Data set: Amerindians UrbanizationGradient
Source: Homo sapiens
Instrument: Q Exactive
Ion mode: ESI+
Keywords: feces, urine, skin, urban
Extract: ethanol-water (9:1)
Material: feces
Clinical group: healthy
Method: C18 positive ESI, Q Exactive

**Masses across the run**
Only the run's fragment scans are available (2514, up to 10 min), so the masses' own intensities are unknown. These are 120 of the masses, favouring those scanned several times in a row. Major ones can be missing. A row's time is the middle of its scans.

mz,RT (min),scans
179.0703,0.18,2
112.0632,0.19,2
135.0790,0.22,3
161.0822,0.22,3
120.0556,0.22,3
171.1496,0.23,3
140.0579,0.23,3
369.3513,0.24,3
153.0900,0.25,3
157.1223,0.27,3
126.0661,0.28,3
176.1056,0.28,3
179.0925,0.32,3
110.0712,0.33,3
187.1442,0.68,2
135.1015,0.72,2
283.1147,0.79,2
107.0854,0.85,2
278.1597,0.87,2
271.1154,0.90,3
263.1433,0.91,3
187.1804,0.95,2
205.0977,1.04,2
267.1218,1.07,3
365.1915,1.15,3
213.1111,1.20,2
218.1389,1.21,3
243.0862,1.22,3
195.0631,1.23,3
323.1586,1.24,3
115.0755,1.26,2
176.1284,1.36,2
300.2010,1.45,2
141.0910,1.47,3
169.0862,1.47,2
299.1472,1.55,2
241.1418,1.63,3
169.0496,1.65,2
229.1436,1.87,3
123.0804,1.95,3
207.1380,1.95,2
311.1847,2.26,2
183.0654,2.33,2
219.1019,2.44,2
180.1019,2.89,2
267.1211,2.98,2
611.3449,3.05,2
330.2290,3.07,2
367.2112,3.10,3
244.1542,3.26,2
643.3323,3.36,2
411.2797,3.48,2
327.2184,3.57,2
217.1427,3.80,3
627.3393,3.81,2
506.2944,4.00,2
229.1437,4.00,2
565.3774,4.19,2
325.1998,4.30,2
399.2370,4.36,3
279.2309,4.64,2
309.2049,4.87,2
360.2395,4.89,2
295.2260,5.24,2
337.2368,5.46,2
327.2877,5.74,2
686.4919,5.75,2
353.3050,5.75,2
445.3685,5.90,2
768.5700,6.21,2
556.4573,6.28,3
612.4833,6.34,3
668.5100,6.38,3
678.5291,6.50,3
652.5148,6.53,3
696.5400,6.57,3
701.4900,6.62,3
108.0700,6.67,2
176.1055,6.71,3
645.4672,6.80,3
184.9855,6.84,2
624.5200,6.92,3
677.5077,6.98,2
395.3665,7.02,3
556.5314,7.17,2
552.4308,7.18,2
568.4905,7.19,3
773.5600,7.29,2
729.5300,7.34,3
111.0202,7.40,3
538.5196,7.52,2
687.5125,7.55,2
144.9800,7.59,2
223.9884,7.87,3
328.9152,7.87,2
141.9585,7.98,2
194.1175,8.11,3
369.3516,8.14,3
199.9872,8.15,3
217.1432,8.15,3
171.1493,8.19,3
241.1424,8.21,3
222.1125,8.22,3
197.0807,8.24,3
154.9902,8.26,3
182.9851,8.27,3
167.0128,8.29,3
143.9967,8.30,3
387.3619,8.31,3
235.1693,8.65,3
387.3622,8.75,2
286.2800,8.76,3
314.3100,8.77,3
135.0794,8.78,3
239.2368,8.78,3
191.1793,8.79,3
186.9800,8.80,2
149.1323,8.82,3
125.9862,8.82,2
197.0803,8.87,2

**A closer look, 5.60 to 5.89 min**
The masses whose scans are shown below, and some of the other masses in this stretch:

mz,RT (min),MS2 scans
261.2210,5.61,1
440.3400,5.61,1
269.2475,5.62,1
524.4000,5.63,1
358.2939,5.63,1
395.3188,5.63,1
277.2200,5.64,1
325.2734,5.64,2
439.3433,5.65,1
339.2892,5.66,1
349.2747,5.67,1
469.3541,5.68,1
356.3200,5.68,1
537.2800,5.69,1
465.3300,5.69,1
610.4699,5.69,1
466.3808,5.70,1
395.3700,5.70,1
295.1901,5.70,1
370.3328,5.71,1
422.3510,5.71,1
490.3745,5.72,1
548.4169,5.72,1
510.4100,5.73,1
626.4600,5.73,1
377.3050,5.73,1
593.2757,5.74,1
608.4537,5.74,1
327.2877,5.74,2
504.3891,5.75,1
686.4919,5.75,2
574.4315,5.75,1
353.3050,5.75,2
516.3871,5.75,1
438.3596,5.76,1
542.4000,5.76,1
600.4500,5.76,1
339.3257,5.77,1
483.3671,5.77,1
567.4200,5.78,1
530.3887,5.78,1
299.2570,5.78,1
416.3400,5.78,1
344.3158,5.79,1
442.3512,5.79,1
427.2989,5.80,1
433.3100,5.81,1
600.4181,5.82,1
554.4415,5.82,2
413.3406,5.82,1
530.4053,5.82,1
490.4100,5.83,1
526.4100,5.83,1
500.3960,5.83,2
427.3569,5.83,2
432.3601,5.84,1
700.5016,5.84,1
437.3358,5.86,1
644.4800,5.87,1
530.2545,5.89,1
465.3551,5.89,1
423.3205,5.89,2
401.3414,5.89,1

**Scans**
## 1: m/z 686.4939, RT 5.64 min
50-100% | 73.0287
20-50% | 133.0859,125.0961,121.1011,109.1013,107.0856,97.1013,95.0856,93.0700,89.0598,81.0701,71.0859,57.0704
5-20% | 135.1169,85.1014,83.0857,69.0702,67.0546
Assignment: Small ions: 135.1169 C10H15+, 109.1013 C8H13+, 107.0856 C8H11+, 97.1013 C7H13+, 95.0856 C7H11+, 93.0700 C7H9+, 89.0598 C4H9O2+, 85.1014 C6H13+, 83.0857 C6H11+, 81.0701 C6H9+, 73.0287 C3H5O2+, 71.0859 C5H11+, 69.0702 C5H9+, 67.0546 C5H7+, 57.0704 C4H9+. Commonly read as 89.0598 (polyethylene glycol unit), though other structures fit.

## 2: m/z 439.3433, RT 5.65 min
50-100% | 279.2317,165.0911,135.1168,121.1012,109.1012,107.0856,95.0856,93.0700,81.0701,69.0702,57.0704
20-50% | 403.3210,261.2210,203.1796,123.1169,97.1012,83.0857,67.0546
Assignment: Best formula C26H46O5 as [M+H]+; not identified further.
Peaks: m/z 403.3210 C26H43O3+ (loss of 2 H2O); m/z 279.2317 C18H31O2+ (loss of C8H16O3); m/z 261.2210 C18H29O+ (loss of C8H18O4); m/z 203.1796 C15H23+; m/z 165.0911 C10H13O2+; m/z 135.1168 C10H15+; m/z 123.1169 C9H15+; m/z 109.1012 C8H13+; m/z 107.0856 C8H11+; m/z 97.1012 C7H13+; m/z 95.0856 C7H11+; m/z 93.0700 C7H9+; m/z 83.0857 C6H11+; m/z 81.0701 C6H9+; m/z 69.0702 C5H9+; m/z 67.0546 C5H7+; m/z 57.0704 C4H9+

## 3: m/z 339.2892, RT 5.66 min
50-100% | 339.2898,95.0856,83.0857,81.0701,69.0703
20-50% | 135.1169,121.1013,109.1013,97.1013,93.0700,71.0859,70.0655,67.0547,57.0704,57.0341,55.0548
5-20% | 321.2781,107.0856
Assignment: Level 4: C21H39O3+.
Peaks: m/z 339.2898 C21H39O3+ (precursor); m/z 321.2781 C21H37O2+ (loss of H2O); m/z 135.1169 C10H15+; m/z 109.1013 C8H13+; m/z 107.0856 C8H11+; m/z 97.1013 C7H13+; m/z 95.0856 C7H11+; m/z 93.0700 C7H9+; m/z 83.0857 C6H11+; m/z 81.0701 C6H9+; m/z 71.0859 C5H11+; m/z 69.0703 C5H9+; m/z 67.0547 C5H7+; m/z 57.0704 C4H9+; m/z 57.0341 C3H5O+; m/z 55.0548 C4H7+

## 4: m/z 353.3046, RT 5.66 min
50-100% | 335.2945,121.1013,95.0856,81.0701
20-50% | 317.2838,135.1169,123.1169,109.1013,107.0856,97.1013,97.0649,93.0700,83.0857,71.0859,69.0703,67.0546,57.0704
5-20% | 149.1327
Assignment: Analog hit: FA 18:2;O | [M+H]+ | delta +56.0626 | +C4H8. 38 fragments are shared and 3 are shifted. Formula C22H40O3, [M+H]+. Most simply C4H8 more (longer chain), position undetermined. The formula is firmer than the structure.
Peaks: m/z 335.2945 C22H39O2+ (loss of H2O); m/z 317.2838 C22H37O+ (loss of 2 H2O); m/z 149.1327 C11H17+; m/z 135.1169 C10H15+; m/z 123.1169 C9H15+; m/z 109.1013 C8H13+; m/z 107.0856 C8H11+; m/z 97.1013 C7H13+; m/z 97.0649 C6H9O+; m/z 95.0856 C7H11+; m/z 93.0700 C7H9+; m/z 83.0857 C6H11+; m/z 81.0701 C6H9+; m/z 71.0859 C5H11+; m/z 69.0703 C5H9+; m/z 67.0546 C5H7+; m/z 57.0704 C4H9+

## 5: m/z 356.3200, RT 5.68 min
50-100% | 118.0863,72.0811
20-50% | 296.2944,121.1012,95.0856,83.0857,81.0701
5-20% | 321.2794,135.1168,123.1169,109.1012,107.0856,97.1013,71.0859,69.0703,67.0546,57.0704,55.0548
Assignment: Small ions: 135.1168 C10H15+, 123.1169 C9H15+, 118.0863 C5H12NO2+, 109.1012 C8H13+, 107.0856 C8H11+, 97.1013 C7H13+, 95.0856 C7H11+, 83.0857 C6H11+, 81.0701 C6H9+, 72.0811 C4H10N+, 71.0859 C5H11+, 69.0703 C5H9+, 67.0546 C5H7+, 57.0704 C4H9+, 55.0548 C4H7+.

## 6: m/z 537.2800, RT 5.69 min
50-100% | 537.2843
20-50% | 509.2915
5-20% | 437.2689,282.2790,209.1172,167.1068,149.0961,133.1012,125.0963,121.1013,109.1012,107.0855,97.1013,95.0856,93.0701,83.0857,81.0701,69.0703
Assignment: Small ions: 109.1012 C8H13+, 107.0855 C8H11+, 97.1013 C7H13+, 95.0856 C7H11+, 93.0701 C7H9+, 83.0857 C6H11+, 81.0701 C6H9+, 69.0703 C5H9+.

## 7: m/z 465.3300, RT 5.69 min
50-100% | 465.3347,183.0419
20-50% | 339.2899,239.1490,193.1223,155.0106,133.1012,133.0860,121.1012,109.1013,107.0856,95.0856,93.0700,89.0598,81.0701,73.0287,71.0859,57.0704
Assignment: Small ions: 109.1013 C8H13+, 107.0856 C8H11+, 95.0856 C7H11+, 93.0700 C7H9+, 89.0598 C4H9O2+, 81.0701 C6H9+, 73.0287 C3H5O2+, 71.0859 C5H11+, 57.0704 C4H9+. Commonly read as 89.0598 (polyethylene glycol unit), though other structures fit.

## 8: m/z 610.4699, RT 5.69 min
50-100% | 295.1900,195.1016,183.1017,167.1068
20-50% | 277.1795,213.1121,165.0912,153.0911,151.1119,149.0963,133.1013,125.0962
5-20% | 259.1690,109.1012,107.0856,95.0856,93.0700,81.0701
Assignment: Tentative composition C35H64NO7+.
Possible structures for C35H60O7 [M+NH4]+ (probability): CCCCCCCCCCCCC(O)C1CCC(C(O)CCCCC(=O)CC2CCCC(CC3=CC(C)OC3=O)O2)O1: 0.20; CCCCCCCCC(O)C1CCC(C2CCC(C(O)CCCCC(=O)CCCCCCCC3=CC(C)OC3=O)O2)O1: 0.05; none of these: 0.75
Peaks: m/z 295.1900 C17H27O4+; m/z 277.1795 C17H25O3+; m/z 259.1690 C17H23O2+; m/z 213.1121 C11H17O4+; m/z 195.1016 C11H15O3+; m/z 183.1017 C10H15O3+; m/z 167.1068 C10H15O2+; m/z 165.0912 C10H13O2+; m/z 153.0911 C9H13O2+; m/z 151.1119 C10H15O+; m/z 149.0963 C10H13O+; m/z 109.1012 C8H13+; m/z 107.0856 C8H11+; m/z 95.0856 C7H11+; m/z 93.0700 C7H9+; m/z 81.0701 C6H9+

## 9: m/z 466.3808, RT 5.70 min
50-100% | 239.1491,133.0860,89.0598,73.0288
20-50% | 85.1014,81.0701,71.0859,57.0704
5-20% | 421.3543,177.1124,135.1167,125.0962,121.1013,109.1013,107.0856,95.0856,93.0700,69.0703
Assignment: Tentative composition C25H53O7+. The selected precursor is its M+1 isotope peak.

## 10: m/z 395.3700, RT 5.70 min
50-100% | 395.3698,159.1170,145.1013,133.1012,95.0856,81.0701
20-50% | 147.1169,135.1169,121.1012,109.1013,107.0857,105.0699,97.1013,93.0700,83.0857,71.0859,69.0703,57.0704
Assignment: Ion C29H47+, likely [M+H-2H2O]+ of C29H50O2; structure open. Class: Steroids and steroid derivatives.
Peaks: m/z 395.3698 C29H47+ (precursor); m/z 159.1170 C12H15+; m/z 147.1169 C11H15+; m/z 145.1013 C11H13+; m/z 135.1169 C10H15+; m/z 109.1013 C8H13+; m/z 107.0857 C8H11+; m/z 105.0699 C8H9+; m/z 97.1013 C7H13+; m/z 95.0856 C7H11+; m/z 93.0700 C7H9+; m/z 83.0857 C6H11+; m/z 81.0701 C6H9+; m/z 71.0859 C5H11+; m/z 69.0703 C5H9+; m/z 57.0704 C4H9+

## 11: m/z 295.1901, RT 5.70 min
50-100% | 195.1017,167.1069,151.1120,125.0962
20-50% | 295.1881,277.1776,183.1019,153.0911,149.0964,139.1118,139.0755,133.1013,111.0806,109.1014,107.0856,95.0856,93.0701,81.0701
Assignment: Ion formula C17H27O4+; adduct and structure open.
Peaks: m/z 295.1881 C17H27O4+ (precursor); m/z 195.1017 C11H15O3+ (loss of C6H12O); m/z 183.1019 C10H15O3+ (loss of C7H12O); m/z 167.1069 C10H15O2+ (loss of C7H12O2); m/z 153.0911 C9H13O2+ (loss of C8H14O2); m/z 151.1120 C10H15O+ (loss of C7H12O3); m/z 149.0964 C10H13O+ (loss of C7H14O3); m/z 139.1118 C9H15O+ (loss of C8H12O3); m/z 139.0755 C8H11O2+ (loss of C9H16O2); m/z 111.0806 C7H11O+ (loss of C10H16O3); m/z 109.1014 C8H13+ (loss of C9H14O4); m/z 107.0856 C8H11+ (loss of C9H16O4); m/z 95.0856 C7H11+; m/z 93.0701 C7H9+; m/z 81.0701 C6H9+

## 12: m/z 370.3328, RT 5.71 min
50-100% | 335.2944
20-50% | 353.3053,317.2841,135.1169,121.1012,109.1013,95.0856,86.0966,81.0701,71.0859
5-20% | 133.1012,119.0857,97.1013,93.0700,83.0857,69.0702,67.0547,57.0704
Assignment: Elutes with scan 4, and the two masses fit one molecule, C22H40O3, as [M+H]+ there and [M+NH4]+ here. The ion is then C22H44NO3+.
Peaks: m/z 353.3053 C22H41O3+ (loss of NH3); m/z 335.2944 C22H39O2+ (loss of H2O + NH3); m/z 317.2841 C22H37O+ (loss of 2 H2O + NH3); m/z 135.1169 C10H15+; m/z 119.0857 C9H11+; m/z 109.1013 C8H13+; m/z 97.1013 C7H13+; m/z 95.0856 C7H11+; m/z 93.0700 C7H9+; m/z 83.0857 C6H11+; m/z 81.0701 C6H9+; m/z 71.0859 C5H11+; m/z 69.0702 C5H9+; m/z 67.0547 C5H7+; m/z 57.0704 C4H9+

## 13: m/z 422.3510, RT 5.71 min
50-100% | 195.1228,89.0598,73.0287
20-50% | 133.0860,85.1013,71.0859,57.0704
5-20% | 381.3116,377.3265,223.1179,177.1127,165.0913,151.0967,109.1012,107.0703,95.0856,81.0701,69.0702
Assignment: Small ions: 109.1012 C8H13+, 107.0703 C4H11O3+, 95.0856 C7H11+, 89.0598 C4H9O2+, 85.1013 C6H13+, 81.0701 C6H9+, 73.0287 C3H5O2+, 71.0859 C5H11+, 69.0702 C5H9+, 57.0704 C4H9+. Commonly read as 89.0598 (polyethylene glycol unit), though other structures fit.

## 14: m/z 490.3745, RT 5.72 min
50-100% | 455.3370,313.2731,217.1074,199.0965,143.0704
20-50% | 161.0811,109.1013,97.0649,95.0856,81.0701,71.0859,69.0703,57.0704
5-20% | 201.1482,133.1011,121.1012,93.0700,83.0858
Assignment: Tentatively CCCCCCCCCCCC(=O)OC(CO)COC(=O)CCCCCCCC(=O)OCC or a related isomer (C26H48O7, [M+NH4]+). Class: Glycerolipids.
Peaks: m/z 455.3370 C26H47O6+ (loss of H2O + NH3); m/z 313.2731 C19H37O3+ (loss of C7H15NO4); m/z 217.1074 C10H17O5+; m/z 201.1482 C11H21O3+; m/z 199.0965 C10H15O4+; m/z 161.0811 C7H13O4+; m/z 143.0704 C7H11O3+; m/z 109.1013 C8H13+; m/z 97.0649 C6H9O+; m/z 95.0856 C7H11+; m/z 93.0700 C7H9+; m/z 83.0858 C6H11+; m/z 81.0701 C6H9+; m/z 71.0859 C5H11+; m/z 69.0703 C5H9+; m/z 57.0704 C4H9+

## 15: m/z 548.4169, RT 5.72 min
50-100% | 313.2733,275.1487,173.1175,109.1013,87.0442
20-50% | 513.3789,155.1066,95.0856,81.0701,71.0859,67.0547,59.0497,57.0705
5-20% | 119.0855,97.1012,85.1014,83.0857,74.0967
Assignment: Tentative composition C29H58NO8+. This ion alone may not settle the call.
Peaks: m/z 513.3789 C29H53O7+ (loss of H2O + NH3); m/z 313.2733 C19H37O3+; m/z 275.1487 C13H23O6+; m/z 173.1175 C9H17O3+; m/z 155.1066 C9H15O2+; m/z 119.0855 C9H11+; m/z 109.1013 C8H13+; m/z 97.1012 C7H13+; m/z 95.0856 C7H11+; m/z 87.0442 C4H7O2+; m/z 85.1014 C6H13+; m/z 83.0857 C6H11+; m/z 81.0701 C6H9+; m/z 74.0967 C4H12N+; m/z 71.0859 C5H11+; m/z 67.0547 C5H7+; m/z 59.0497 C3H7O+; m/z 57.0705 C4H9+

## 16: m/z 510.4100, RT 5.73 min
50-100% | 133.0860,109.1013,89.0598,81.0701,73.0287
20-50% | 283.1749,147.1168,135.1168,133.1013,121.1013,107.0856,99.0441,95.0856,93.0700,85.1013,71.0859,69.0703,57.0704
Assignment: Small ions: 147.1168 C11H15+, 135.1168 C10H15+, 109.1013 C8H13+, 107.0856 C8H11+, 99.0441 C5H7O2+, 95.0856 C7H11+, 93.0700 C7H9+, 89.0598 C4H9O2+, 85.1013 C6H13+, 81.0701 C6H9+, 73.0287 C3H5O2+, 71.0859 C5H11+, 69.0703 C5H9+, 57.0704 C4H9+. Commonly read as 89.0598 (polyethylene glycol unit), though other structures fit.

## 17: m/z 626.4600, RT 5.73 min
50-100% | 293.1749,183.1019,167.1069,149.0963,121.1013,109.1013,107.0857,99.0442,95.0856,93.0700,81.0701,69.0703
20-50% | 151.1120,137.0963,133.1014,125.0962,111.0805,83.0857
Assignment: Tentative composition C35H64NO8+.
Peaks: m/z 293.1749 C17H25O4+; m/z 183.1019 C10H15O3+; m/z 167.1069 C10H15O2+; m/z 151.1120 C10H15O+; m/z 149.0963 C10H13O+; m/z 137.0963 C9H13O+; m/z 111.0805 C7H11O+; m/z 109.1013 C8H13+; m/z 107.0857 C8H11+; m/z 99.0442 C5H7O2+; m/z 95.0856 C7H11+; m/z 93.0700 C7H9+; m/z 83.0857 C6H11+; m/z 81.0701 C6H9+; m/z 69.0703 C5H9+

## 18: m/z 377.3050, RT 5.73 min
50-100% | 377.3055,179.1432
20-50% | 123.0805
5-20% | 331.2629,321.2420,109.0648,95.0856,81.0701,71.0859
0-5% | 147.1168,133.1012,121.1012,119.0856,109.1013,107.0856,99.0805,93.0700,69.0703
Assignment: Ion C24H41O3+, likely [M+H]+ of C24H40O3; structure open. Class: Fatty Acyls.
Possible structures for C24H40O3 [M+H]+ (probability): CCCCCc1oc(C=CCCCCCCCCC(=O)OCC)c(C)c1C (in silico): 0.16; none of these: 0.84
Peaks: m/z 377.3055 C24H41O3+ (precursor); m/z 331.2629 C22H35O2+ (loss of C2H6O); m/z 321.2420 C20H33O3+ (loss of C4H8); m/z 179.1432 C12H19O+ (loss of C12H22O2); m/z 147.1168 C11H15+; m/z 119.0856 C9H11+; m/z 109.1013 C8H13+; m/z 109.0648 C7H9O+; m/z 107.0856 C8H11+; m/z 99.0805 C6H11O+; m/z 95.0856 C7H11+; m/z 93.0700 C7H9+; m/z 81.0701 C6H9+; m/z 71.0859 C5H11+; m/z 69.0703 C5H9+

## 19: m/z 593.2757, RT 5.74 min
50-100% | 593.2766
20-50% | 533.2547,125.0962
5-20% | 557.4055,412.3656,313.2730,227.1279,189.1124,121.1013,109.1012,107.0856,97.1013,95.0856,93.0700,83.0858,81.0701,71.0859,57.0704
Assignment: Ranked ion formulas (unconfirmed): C34H41O9+, score 0.32. Mass differences fit C2H4O2 to 533.2547. Small ions: 109.1012 C8H13+, 107.0856 C8H11+, 97.1013 C7H13+, 95.0856 C7H11+, 93.0700 C7H9+, 83.0858 C6H11+, 81.0701 C6H9+, 71.0859 C5H11+, 57.0704 C4H9+.

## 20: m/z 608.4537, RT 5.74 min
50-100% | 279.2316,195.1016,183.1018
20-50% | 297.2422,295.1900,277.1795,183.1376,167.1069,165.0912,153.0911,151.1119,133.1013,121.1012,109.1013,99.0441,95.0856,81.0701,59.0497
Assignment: Ion C35H62NO7+, likely [M+NH4]+ of C35H58O7; structure open.
Peaks: m/z 297.2422 C18H33O3+; m/z 295.1900 C17H27O4+; m/z 279.2316 C18H31O2+; m/z 277.1795 C17H25O3+; m/z 195.1016 C11H15O3+; m/z 183.1376 C11H19O2+; m/z 183.1018 C10H15O3+; m/z 167.1069 C10H15O2+; m/z 165.0912 C10H13O2+; m/z 153.0911 C9H13O2+; m/z 151.1119 C10H15O+; m/z 109.1013 C8H13+; m/z 99.0441 C5H7O2+; m/z 95.0856 C7H11+; m/z 81.0701 C6H9+; m/z 59.0497 C3H7O+

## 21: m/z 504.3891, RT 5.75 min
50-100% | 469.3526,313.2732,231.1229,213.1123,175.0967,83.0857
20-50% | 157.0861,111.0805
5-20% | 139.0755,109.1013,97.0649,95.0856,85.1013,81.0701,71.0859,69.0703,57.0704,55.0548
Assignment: Ion C27H54NO7+, likely [M+NH4]+ of C27H50O7; structure open. Class: Glycerolipids.
Peaks: m/z 469.3526 C27H49O6+ (loss of H2O + NH3); m/z 313.2732 C19H37O3+ (loss of C8H17NO4); m/z 231.1229 C11H19O5+; m/z 213.1123 C11H17O4+; m/z 175.0967 C8H15O4+; m/z 157.0861 C8H13O3+; m/z 139.0755 C8H11O2+; m/z 111.0805 C7H11O+; m/z 109.1013 C8H13+; m/z 97.0649 C6H9O+; m/z 95.0856 C7H11+; m/z 85.1013 C6H13+; m/z 83.0857 C6H11+; m/z 81.0701 C6H9+; m/z 71.0859 C5H11+; m/z 69.0703 C5H9+; m/z 57.0704 C4H9+; m/z 55.0548 C4H7+

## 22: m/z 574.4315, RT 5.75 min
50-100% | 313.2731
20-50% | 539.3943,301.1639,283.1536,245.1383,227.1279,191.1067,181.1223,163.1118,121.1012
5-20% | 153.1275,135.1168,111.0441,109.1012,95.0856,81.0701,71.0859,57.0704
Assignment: Tentative composition C31H60NO8+.
Peaks: m/z 539.3943 C31H55O7+ (loss of H2O + NH3); m/z 313.2731 C19H37O3+; m/z 301.1639 C15H25O6+; m/z 283.1536 C15H23O5+; m/z 245.1383 C12H21O5+; m/z 227.1279 C12H19O4+; m/z 191.1067 C12H15O2+; m/z 181.1223 C11H17O2+; m/z 163.1118 C11H15O+; m/z 153.1275 C10H17O+; m/z 135.1168 C10H15+; m/z 111.0441 C6H7O2+; m/z 109.1012 C8H13+; m/z 95.0856 C7H11+; m/z 81.0701 C6H9+; m/z 71.0859 C5H11+; m/z 57.0704 C4H9+

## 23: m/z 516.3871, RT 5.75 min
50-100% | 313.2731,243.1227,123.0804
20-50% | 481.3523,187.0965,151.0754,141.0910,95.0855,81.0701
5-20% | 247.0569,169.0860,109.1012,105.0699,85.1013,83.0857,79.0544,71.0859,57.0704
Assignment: Tentative composition C28H54NO7+.
Peaks: m/z 481.3523 C28H49O6+ (loss of H2O + NH3); m/z 313.2731 C19H37O3+; m/z 243.1227 C12H19O5+; m/z 187.0965 C9H15O4+; m/z 169.0860 C9H13O3+; m/z 151.0754 C9H11O2+; m/z 141.0910 C8H13O2+; m/z 109.1012 C8H13+; m/z 105.0699 C8H9+; m/z 95.0855 C7H11+; m/z 85.1013 C6H13+; m/z 83.0857 C6H11+; m/z 81.0701 C6H9+; m/z 79.0544 C6H7+; m/z 71.0859 C5H11+; m/z 57.0704 C4H9+

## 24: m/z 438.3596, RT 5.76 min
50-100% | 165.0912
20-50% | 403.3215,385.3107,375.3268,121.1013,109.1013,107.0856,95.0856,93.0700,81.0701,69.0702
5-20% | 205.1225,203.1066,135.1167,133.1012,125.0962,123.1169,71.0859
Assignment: Ion C26H48NO4+, likely [M+NH4]+ of C26H44O4; structure open. This scan alone may not settle the call.
Peaks: m/z 403.3215 C26H43O3+ (loss of H2O + NH3); m/z 385.3107 C26H41O2+ (loss of 2 H2O + NH3); m/z 375.3268 C25H43O2+ (loss of CH5NO2); m/z 205.1225 C13H17O2+; m/z 203.1066 C13H15O2+; m/z 165.0912 C10H13O2+; m/z 135.1167 C10H15+; m/z 123.1169 C9H15+; m/z 109.1013 C8H13+; m/z 107.0856 C8H11+; m/z 95.0856 C7H11+; m/z 93.0700 C7H9+; m/z 81.0701 C6H9+; m/z 71.0859 C5H11+; m/z 69.0702 C5H9+

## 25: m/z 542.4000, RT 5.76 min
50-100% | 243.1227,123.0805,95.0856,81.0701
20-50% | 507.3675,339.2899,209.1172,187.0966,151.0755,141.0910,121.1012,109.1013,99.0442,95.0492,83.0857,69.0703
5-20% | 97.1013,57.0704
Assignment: Small ions: 141.0910 C8H13O2+, 109.1013 C8H13+, 99.0442 C5H7O2+, 97.1013 C7H13+, 95.0856 C7H11+, 95.0492 C6H7O+, 83.0857 C6H11+, 81.0701 C6H9+, 69.0703 C5H9+, 57.0704 C4H9+.

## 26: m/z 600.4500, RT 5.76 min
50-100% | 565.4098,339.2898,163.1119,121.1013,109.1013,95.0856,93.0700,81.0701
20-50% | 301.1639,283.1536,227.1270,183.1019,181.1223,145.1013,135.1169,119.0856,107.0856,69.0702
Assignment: Tentative composition C33H62NO8+.
Peaks: m/z 565.4098 C33H57O7+ (loss of H2O + NH3); m/z 339.2898 C21H39O3+; m/z 301.1639 C15H25O6+; m/z 283.1536 C15H23O5+; m/z 227.1270 C12H19O4+; m/z 183.1019 C10H15O3+; m/z 181.1223 C11H17O2+; m/z 163.1119 C11H15O+; m/z 145.1013 C11H13+; m/z 135.1169 C10H15+; m/z 119.0856 C9H11+; m/z 109.1013 C8H13+; m/z 107.0856 C8H11+; m/z 95.0856 C7H11+; m/z 93.0700 C7H9+; m/z 81.0701 C6H9+; m/z 69.0702 C5H9+

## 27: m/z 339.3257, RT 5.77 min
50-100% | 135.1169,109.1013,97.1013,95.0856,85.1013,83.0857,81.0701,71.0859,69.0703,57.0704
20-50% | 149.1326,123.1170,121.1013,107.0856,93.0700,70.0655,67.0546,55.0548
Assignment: Lipid FA 22:1 (C22H42O2, [M+H]+), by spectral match.
Peaks: m/z 149.1326 C11H17+; m/z 135.1169 C10H15+; m/z 123.1170 C9H15+; m/z 109.1013 C8H13+; m/z 107.0856 C8H11+; m/z 97.1013 C7H13+; m/z 95.0856 C7H11+; m/z 93.0700 C7H9+; m/z 85.1013 C6H13+; m/z 83.0857 C6H11+; m/z 81.0701 C6H9+; m/z 71.0859 C5H11+; m/z 69.0703 C5H9+; m/z 67.0546 C5H7+; m/z 57.0704 C4H9+; m/z 55.0548 C4H7+

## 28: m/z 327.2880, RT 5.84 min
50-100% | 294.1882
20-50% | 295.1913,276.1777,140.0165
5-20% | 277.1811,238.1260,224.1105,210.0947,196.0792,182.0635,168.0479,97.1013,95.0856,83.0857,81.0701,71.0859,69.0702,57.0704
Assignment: Tentative composition C20H39O3+. This scan alone may not settle the call. Some main peaks are unassigned, so the spectrum may be mixed.

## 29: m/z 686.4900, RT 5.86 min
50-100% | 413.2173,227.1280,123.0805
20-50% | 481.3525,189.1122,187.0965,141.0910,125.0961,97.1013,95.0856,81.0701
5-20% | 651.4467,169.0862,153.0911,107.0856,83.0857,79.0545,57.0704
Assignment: Small ions: 107.0856 C8H11+, 97.1013 C7H13+, 95.0856 C7H11+, 83.0857 C6H11+, 81.0701 C6H9+, 79.0545 C6H7+, 57.0704 C4H9+.

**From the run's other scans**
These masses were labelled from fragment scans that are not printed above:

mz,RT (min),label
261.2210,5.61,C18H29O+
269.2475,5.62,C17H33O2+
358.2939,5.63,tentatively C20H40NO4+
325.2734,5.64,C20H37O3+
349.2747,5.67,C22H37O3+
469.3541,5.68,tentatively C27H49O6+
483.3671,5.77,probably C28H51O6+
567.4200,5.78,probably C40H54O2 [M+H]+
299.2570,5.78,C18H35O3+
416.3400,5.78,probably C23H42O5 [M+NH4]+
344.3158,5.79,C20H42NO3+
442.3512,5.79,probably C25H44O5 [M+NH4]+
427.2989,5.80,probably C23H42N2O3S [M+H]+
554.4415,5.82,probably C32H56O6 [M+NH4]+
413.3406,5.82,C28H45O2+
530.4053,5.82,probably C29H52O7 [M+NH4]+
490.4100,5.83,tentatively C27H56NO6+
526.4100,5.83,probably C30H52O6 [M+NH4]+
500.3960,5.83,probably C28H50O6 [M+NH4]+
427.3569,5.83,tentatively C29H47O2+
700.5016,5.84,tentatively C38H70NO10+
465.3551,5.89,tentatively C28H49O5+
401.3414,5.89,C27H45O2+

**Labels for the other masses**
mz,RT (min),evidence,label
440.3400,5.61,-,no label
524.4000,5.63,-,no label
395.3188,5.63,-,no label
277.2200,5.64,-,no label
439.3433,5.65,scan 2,probably C26H46O5 [M+H]+
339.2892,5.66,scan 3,C21H39O3+
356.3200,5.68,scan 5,no label
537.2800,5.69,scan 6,no label
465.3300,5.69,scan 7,no label
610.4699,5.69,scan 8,tentatively C35H64NO7+
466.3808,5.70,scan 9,perhaps an isotope peak of C25H53O7+
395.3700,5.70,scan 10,probably C29H50O2 [M+H-2H2O]+
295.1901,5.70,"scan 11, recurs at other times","C17H27O4+ (perhaps background, or a peak's tail)"
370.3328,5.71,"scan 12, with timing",probably [M+NH4]+ of the molecule that gives 353.3050 (C22H40O3)
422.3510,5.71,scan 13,no label
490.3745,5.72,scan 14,"tentatively CCCCCCCCCCCC(=O)OC(CO)COC(=O)CCCCCCCC(=O)OCC or an isomer, C26H48O7 [M+NH4]+"
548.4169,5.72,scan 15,tentatively C29H58NO8+
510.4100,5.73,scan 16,no label
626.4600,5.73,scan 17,tentatively C35H64NO8+
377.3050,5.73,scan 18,probably C24H40O3 [M+H]+
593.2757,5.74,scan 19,no label
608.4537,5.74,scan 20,probably C35H58O7 [M+NH4]+
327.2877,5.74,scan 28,tentatively C20H39O3+ (the spectrum may be mixed)
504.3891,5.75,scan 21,probably C27H50O7 [M+NH4]+
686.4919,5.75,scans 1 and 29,no label
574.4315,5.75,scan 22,tentatively C31H60NO8+
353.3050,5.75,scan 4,probably C22H40O3 [M+H]+
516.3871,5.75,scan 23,tentatively C28H54NO7+
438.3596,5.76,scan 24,probably C26H44O4 [M+NH4]+
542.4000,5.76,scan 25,no label
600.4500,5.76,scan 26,tentatively C33H62NO8+
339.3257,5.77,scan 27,"putatively FA 22:1, C22H42O2 [M+H]+"
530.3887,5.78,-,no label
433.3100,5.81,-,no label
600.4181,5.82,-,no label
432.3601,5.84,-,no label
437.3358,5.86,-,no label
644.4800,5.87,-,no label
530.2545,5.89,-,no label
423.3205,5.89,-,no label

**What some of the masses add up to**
- At 5.75 min, 2 masses probably come from one molecule, C22H40O3: 353.3050 [M+H]+ and 370.3328 [M+NH4]+.